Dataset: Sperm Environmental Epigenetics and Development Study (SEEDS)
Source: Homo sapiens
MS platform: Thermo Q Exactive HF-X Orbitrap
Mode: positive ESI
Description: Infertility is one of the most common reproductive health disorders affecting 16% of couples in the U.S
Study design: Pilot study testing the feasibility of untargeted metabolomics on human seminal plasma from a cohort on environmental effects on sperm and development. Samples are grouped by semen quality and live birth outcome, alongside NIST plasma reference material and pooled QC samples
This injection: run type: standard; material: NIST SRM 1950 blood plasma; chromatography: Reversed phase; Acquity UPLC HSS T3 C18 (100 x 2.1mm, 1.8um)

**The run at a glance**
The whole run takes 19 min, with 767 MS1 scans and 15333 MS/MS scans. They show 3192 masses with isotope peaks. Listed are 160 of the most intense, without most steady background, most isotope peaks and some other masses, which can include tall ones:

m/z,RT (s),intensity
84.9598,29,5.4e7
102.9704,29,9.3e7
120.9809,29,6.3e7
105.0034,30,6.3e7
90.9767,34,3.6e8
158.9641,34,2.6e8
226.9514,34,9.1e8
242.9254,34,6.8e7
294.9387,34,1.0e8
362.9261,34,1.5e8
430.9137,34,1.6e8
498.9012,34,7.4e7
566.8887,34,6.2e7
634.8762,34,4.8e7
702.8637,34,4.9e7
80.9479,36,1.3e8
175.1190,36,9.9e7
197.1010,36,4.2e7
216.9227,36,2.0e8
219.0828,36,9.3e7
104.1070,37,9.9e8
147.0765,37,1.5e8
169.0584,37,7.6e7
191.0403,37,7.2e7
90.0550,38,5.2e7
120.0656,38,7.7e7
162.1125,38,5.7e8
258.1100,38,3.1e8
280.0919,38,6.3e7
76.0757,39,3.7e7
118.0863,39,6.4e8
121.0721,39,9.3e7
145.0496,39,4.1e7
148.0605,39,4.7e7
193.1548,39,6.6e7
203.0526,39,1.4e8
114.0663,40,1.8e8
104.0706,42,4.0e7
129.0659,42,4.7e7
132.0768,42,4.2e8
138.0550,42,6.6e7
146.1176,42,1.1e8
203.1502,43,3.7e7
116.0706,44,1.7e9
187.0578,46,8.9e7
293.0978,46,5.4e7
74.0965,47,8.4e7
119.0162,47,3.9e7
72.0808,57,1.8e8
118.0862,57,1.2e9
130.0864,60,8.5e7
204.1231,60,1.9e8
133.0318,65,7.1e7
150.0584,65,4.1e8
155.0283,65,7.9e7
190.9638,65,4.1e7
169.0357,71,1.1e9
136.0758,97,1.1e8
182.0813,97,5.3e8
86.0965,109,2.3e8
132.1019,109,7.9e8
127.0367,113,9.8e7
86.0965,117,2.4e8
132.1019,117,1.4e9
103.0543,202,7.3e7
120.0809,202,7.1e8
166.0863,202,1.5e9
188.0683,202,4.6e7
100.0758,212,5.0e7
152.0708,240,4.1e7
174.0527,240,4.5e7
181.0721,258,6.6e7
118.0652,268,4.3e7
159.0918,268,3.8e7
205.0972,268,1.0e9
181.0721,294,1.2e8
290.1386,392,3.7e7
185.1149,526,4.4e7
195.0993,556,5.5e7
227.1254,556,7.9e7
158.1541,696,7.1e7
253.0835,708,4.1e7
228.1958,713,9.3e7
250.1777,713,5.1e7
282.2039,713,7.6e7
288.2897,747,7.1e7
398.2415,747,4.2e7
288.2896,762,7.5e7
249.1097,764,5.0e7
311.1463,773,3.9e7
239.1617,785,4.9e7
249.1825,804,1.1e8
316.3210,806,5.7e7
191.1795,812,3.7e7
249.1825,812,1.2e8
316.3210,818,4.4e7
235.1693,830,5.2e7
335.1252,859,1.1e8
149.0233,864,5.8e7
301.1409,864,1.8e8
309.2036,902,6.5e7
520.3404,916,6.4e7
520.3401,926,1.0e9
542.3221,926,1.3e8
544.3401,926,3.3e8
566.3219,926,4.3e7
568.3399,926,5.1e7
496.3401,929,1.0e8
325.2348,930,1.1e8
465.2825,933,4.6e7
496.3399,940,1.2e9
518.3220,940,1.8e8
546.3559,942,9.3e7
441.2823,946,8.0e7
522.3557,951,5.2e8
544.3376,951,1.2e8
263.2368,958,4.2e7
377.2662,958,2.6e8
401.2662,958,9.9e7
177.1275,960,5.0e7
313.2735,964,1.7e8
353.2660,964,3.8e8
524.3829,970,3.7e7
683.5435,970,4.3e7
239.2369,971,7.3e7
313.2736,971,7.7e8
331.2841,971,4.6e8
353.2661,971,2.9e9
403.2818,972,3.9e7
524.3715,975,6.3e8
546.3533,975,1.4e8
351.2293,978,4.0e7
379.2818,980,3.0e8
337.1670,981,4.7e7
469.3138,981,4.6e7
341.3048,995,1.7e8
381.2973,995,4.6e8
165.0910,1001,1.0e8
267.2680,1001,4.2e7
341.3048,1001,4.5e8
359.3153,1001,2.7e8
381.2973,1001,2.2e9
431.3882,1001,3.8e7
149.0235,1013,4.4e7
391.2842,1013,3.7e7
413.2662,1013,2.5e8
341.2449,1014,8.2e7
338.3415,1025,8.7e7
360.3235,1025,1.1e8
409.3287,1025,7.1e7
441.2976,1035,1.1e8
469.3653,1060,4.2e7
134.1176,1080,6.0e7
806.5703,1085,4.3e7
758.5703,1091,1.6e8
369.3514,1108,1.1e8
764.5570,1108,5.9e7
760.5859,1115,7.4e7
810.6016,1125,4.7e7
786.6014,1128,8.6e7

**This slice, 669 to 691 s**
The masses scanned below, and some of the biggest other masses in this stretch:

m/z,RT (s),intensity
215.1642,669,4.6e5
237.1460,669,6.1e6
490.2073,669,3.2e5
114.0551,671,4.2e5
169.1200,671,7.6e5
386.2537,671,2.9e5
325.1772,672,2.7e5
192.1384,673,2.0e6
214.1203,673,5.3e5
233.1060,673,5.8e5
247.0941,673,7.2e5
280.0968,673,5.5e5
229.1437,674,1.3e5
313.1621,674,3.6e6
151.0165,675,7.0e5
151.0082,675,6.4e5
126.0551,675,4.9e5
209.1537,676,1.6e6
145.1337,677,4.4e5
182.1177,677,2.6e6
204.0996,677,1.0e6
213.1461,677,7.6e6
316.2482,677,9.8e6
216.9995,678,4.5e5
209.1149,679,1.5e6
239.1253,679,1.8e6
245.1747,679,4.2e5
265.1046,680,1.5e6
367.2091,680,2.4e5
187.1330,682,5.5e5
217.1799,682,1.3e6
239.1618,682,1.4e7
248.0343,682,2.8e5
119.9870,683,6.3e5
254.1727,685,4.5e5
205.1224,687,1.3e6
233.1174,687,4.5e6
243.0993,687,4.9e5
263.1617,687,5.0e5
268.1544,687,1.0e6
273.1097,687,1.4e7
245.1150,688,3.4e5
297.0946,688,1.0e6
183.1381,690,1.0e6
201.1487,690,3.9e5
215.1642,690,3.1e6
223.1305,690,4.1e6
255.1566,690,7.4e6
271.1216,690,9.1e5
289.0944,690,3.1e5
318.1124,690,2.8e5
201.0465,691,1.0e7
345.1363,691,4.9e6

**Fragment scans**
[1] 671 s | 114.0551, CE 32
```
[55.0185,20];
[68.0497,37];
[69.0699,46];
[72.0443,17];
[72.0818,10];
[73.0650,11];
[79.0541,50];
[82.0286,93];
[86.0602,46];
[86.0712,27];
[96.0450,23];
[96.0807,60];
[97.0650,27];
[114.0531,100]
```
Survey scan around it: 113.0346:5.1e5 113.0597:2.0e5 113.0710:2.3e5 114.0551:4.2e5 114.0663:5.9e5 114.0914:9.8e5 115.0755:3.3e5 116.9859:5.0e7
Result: Likely formula C5H7NO2 ([M+H]+, ion C5H8NO2+). Estimated probability 0.97.
Chance of each structure for C5H7NO2 [M+H]+: N-Methylsuccinimide, CN1C(=O)CCC1=O: 12%; none of these: 88%
Fragment ions: 96.0450: C5H6NO+ (H2O lost); 86.0602: C4H8NO+ (CO lost); 82.0286: C4H4NO+ (CH4O lost); 72.0443: C3H6NO+ (C2H2O lost); 68.0497: C4H6N+ (CH2O2 lost); 55.0185: C3H3O+ (C2H5NO lost)

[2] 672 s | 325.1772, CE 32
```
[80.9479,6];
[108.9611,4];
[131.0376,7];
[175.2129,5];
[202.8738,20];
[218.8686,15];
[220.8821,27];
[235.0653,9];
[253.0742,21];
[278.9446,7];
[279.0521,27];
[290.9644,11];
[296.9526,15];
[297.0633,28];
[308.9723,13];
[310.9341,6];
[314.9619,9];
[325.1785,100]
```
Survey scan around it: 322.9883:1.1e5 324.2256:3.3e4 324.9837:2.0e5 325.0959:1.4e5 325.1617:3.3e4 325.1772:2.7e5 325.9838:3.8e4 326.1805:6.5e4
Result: The ion is C19H26NaO3+. Another ion of the same compound would help confirm this. Some main peaks are unassigned, so the spectrum may be mixed. The spectrum may be mixed.

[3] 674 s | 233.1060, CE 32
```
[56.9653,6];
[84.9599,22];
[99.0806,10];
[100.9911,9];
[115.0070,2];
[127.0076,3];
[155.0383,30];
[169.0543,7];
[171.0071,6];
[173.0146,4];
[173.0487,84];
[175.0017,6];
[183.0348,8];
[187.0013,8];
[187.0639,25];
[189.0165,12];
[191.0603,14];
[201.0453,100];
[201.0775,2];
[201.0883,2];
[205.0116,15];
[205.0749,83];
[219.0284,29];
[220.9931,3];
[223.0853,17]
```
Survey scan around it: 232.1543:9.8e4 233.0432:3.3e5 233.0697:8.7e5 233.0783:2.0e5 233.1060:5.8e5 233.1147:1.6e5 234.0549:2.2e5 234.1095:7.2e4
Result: Losses from the precursor: C2H4 to 205.0749. Fragments with one fitting formula: 99.0806 C6H11O+. Formula: undetermined. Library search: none. The spectrum may be mixed.

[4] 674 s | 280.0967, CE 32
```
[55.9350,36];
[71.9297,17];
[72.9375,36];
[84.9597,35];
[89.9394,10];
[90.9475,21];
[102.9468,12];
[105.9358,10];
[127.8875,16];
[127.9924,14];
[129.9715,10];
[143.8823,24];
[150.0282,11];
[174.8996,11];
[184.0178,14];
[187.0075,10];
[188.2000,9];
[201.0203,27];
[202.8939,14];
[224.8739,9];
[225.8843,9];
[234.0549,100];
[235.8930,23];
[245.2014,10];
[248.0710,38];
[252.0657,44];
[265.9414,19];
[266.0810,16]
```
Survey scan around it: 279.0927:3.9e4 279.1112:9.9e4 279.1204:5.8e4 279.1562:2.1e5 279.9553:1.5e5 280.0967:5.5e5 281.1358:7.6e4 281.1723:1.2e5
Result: Likely iron adduct ion: FeC10H24O5+. Estimated probability 0.78.

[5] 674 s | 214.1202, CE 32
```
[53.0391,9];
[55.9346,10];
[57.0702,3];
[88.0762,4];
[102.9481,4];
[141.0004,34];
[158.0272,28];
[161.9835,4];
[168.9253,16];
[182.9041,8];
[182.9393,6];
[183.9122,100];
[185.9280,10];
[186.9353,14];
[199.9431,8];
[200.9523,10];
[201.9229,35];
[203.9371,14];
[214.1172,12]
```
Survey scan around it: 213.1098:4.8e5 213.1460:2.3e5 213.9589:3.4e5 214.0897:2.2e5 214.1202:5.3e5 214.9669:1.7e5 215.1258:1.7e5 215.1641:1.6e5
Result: The ion is C12H17NNaO+. Another ion of the same compound would help confirm this. Some main peaks are unassigned, so the spectrum may be mixed. The spectrum may be mixed.

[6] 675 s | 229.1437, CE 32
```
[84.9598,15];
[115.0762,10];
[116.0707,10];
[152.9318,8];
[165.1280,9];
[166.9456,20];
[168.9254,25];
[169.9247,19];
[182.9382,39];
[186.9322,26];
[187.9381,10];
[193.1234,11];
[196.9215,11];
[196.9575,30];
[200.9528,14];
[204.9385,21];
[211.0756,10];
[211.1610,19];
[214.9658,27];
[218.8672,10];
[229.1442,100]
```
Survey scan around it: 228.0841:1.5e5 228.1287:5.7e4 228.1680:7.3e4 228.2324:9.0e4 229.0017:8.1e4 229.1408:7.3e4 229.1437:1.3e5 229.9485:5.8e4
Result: Fragments with one fitting formula: 165.1280 C11H17O+. Formula: undetermined. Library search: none. The spectrum may be mixed.

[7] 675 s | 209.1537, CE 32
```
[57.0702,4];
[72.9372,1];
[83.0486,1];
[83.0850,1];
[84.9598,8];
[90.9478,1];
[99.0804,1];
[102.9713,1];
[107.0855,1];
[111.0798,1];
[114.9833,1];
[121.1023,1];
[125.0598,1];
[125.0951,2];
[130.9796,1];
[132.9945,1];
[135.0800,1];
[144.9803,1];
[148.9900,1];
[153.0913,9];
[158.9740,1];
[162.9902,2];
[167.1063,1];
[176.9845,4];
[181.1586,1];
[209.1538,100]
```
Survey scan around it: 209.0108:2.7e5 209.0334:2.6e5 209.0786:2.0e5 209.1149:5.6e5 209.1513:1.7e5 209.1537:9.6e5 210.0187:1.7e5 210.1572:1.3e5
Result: Likely formula C13H20O2 ([M+H]+, ion C13H21O2+). The spectrum may be mixed.

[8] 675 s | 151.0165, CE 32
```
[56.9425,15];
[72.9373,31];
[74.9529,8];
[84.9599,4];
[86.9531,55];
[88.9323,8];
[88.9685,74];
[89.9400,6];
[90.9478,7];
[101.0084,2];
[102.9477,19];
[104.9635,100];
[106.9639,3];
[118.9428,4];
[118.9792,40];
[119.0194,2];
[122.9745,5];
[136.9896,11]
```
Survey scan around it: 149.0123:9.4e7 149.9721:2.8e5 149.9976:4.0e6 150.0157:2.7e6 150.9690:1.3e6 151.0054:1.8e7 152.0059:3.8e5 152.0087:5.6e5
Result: Reads as inorganic or metal-containing ion. Estimated probability 0.80. The spectrum may be mixed.

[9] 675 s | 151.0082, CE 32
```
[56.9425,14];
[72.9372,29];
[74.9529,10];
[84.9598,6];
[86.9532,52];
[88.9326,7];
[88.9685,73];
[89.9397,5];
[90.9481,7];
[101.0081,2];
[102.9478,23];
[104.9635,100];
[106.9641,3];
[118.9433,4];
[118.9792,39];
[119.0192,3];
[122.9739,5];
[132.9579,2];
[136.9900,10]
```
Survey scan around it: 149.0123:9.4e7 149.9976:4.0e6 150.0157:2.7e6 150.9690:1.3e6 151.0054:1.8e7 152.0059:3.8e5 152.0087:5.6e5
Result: Reads as inorganic or metal-containing ion. Estimated probability 0.80.

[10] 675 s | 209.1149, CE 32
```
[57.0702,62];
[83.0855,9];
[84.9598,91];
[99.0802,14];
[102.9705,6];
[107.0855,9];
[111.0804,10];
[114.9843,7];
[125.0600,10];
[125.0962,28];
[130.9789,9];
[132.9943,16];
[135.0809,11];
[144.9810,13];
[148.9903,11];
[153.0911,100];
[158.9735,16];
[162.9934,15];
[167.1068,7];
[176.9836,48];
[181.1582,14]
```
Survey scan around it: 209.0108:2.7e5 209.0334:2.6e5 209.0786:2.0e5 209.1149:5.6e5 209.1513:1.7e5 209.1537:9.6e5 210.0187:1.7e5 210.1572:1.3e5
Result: Likely formula C10H18O3 ([M+Na]+, ion C10H18NaO3+). Another ion of the same compound would help confirm this. Estimated probability 0.87. The spectrum may be mixed.
Fragment ions: 167.1068: C10H15O2+; 153.0911: C9H13O2+; 135.0809: C9H11O+; 125.0962: C8H13O+ (C2H5NaO2 lost); 125.0600: C7H9O2+; 111.0804: C7H11O+ (C3H7NaO2 lost); 107.0855: C8H11+; 99.0802: C6H11O+; 83.0855: C6H11+; 57.0702: C4H9+

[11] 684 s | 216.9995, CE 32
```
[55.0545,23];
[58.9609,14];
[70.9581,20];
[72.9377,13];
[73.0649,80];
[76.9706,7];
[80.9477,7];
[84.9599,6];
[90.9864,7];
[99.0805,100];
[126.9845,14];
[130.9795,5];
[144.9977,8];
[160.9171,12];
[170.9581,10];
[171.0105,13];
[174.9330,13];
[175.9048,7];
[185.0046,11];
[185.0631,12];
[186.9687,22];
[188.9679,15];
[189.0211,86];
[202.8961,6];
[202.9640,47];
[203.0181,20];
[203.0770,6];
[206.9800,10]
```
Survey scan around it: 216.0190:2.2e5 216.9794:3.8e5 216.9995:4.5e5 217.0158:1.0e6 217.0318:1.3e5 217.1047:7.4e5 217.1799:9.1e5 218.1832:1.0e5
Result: Reads as inorganic or metal-containing ion. Estimated probability 0.80. The spectrum may be mixed.

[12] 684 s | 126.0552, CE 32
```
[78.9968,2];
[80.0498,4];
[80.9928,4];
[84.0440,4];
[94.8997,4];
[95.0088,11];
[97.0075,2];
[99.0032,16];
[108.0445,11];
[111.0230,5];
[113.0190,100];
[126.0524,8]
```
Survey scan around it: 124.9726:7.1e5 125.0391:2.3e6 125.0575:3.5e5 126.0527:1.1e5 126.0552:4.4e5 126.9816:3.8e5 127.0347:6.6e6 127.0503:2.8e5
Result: Ion formula probably C6H8NO2+. Some main peaks are unassigned, so the spectrum may be mixed. The spectrum may be mixed.

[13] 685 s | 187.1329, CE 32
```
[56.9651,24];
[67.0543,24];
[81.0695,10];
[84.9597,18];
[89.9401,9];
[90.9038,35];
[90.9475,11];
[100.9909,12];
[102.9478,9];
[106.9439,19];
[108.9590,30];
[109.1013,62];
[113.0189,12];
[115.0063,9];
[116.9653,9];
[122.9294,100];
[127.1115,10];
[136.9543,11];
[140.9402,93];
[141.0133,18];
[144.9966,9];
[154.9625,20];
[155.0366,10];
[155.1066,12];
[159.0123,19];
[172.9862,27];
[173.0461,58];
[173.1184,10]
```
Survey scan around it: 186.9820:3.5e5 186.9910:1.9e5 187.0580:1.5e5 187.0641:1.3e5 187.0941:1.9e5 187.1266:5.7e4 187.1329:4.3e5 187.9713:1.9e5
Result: Ion formula probably C10H19O3+. Another ion of the same compound would help confirm this. Some main peaks are unassigned, so the spectrum may be mixed. The spectrum may be mixed.

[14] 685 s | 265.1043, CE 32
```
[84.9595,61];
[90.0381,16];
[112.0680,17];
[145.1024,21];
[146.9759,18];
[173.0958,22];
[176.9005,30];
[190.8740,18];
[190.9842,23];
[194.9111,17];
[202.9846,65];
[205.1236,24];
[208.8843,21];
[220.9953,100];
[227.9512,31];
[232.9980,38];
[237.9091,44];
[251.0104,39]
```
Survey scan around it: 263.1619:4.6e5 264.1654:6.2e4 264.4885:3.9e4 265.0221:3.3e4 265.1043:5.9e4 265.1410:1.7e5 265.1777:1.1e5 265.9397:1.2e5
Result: Ion formula probably C12H18NaO5+. A better scan would help confirm this. Some main peaks are unassigned, so the spectrum may be mixed. The spectrum may be mixed.

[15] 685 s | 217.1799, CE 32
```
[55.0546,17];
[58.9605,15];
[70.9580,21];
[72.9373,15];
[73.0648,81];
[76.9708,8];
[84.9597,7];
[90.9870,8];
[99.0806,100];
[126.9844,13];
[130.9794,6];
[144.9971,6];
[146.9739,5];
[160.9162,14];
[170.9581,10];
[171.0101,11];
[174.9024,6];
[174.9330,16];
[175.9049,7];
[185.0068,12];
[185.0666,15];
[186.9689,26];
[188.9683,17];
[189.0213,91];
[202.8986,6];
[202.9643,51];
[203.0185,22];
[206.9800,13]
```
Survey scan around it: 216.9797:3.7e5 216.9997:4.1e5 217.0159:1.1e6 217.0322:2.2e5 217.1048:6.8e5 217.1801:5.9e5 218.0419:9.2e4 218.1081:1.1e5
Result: Likely formula C12H24O3 ([M+H]+, ion C12H25O3+). The spectrum may be mixed.

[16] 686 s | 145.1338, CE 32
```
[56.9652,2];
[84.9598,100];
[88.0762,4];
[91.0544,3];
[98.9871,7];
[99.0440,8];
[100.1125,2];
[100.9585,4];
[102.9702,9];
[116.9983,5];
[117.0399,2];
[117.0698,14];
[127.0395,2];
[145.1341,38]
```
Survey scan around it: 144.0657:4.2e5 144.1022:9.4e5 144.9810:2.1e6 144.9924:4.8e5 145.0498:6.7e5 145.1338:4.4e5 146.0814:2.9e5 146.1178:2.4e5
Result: Ion formula probably C7H17N2O+. Some main peaks are unassigned, so the spectrum may be mixed. The spectrum may be mixed.

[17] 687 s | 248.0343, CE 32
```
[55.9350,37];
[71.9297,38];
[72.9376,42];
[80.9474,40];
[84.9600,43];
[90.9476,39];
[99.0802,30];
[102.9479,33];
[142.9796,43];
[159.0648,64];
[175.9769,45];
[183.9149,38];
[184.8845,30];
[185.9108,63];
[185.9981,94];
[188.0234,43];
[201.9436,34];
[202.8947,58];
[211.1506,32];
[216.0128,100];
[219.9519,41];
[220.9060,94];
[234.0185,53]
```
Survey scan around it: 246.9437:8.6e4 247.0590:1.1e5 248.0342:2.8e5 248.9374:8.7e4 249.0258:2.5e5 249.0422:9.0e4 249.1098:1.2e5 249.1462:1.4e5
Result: Reads as inorganic or metal-containing ion. Estimated probability 0.80.

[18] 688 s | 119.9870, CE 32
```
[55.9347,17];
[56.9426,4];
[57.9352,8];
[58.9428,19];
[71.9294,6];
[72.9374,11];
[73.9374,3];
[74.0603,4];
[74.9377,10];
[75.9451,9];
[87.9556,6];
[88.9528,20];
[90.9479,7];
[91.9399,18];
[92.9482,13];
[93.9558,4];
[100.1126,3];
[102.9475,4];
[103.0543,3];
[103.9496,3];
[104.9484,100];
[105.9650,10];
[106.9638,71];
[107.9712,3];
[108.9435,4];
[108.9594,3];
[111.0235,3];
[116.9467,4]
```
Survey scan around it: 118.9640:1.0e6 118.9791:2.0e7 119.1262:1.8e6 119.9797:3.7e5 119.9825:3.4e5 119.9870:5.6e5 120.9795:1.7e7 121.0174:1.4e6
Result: Reads as inorganic or metal-containing ion. Estimated probability 0.80. The spectrum may be mixed.

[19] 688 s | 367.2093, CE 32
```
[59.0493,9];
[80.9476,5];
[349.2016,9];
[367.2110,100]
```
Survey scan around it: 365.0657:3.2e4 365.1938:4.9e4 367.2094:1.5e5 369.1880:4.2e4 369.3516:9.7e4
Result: Ion formula probably C18H32NaO6+. Another ion of the same compound would help confirm this.

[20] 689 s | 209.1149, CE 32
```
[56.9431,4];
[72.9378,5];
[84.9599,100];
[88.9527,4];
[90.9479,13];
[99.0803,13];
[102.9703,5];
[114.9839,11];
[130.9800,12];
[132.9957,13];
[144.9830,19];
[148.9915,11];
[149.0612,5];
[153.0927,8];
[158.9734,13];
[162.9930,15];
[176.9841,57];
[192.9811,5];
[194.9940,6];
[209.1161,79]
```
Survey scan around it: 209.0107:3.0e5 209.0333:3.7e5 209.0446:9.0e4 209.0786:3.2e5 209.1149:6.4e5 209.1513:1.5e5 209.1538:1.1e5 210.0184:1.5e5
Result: The ion is C10H18NaO3+. Another ion of the same compound would help confirm this. Some main peaks are unassigned, so the spectrum may be mixed. The spectrum may be mixed.

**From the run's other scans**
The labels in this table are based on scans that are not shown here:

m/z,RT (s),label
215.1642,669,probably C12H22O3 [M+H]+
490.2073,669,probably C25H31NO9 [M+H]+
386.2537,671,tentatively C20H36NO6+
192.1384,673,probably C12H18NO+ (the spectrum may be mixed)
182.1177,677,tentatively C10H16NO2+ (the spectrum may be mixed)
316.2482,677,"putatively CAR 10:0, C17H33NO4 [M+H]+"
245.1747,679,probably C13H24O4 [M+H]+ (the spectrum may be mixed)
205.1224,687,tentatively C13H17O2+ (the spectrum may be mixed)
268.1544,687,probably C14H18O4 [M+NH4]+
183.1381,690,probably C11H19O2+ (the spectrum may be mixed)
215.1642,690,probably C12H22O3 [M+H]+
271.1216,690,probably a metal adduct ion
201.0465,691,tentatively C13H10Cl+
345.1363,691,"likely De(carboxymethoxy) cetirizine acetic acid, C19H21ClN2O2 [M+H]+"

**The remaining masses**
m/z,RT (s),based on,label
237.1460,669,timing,probably [M+Na]+ of the molecule that gives 215.1642 (C12H22O3)
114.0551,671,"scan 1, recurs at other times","probably C5H7NO2 [M+H]+ (perhaps background, or a peak's tail)"
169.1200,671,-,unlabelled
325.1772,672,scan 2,probably C19H26NaO3+ (the spectrum may be mixed)
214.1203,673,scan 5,probably C12H17NNaO+ (the spectrum may be mixed)
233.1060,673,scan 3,unlabelled
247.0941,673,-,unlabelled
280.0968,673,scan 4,probably an iron adduct ion
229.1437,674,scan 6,unlabelled
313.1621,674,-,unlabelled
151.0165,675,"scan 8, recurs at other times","probably an inorganic or metal-containing ion (perhaps background, or a peak's tail)"
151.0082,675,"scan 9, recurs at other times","probably an inorganic or metal-containing ion (perhaps background, or a peak's tail)"
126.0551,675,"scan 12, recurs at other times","tentatively C6H8NO2+ (the spectrum may be mixed) (perhaps background, or a peak's tail)"
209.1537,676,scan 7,probably C13H20O2 [M+H]+ (the spectrum may be mixed)
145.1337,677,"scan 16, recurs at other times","tentatively C7H17N2O+ (the spectrum may be mixed) (perhaps background, or a peak's tail)"
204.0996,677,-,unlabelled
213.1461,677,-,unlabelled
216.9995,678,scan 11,probably an inorganic or metal-containing ion
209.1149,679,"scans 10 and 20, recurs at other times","probably C10H18O3 [M+Na]+ (the spectrum may be mixed) (perhaps background, or a peak's tail)"
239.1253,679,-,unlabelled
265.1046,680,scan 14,tentatively C12H18NaO5+ (the spectrum may be mixed)
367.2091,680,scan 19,tentatively C18H32NaO6+
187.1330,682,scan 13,tentatively C10H19O3+ (the spectrum may be mixed)
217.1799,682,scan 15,probably C12H24O3 [M+H]+ (the spectrum may be mixed)
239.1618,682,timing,probably [M+Na]+ of the molecule that gives 217.1799 (C12H24O3)
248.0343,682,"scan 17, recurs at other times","probably an inorganic or metal-containing ion (perhaps background, or a peak's tail)"
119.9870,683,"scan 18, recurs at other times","probably an inorganic or metal-containing ion (perhaps background, or a peak's tail)"
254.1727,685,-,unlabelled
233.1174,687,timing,probably [M+H-H2O]+ of the molecule that gives 268.1544 (C14H18O4)
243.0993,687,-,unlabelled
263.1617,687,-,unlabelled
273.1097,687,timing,probably [M+Na]+ of the molecule that gives 268.1544 (C14H18O4)
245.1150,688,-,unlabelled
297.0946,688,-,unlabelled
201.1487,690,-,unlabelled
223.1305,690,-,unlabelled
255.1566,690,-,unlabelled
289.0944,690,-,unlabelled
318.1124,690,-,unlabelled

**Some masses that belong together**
- At 669 s, 2 masses probably come from one molecule, C12H22O3: 215.1642 [M+H]+ and 237.1460 [M+Na]+.
- At 682 s, 2 masses probably come from one molecule, C12H24O3: 217.1799 [M+H]+ and 239.1618 [M+Na]+.
- At 687 s, 3 masses probably come from one molecule, C14H18O4: 268.1544 [M+NH4]+, 273.1097 [M+Na]+ and 233.1174 [M+H-H2O]+.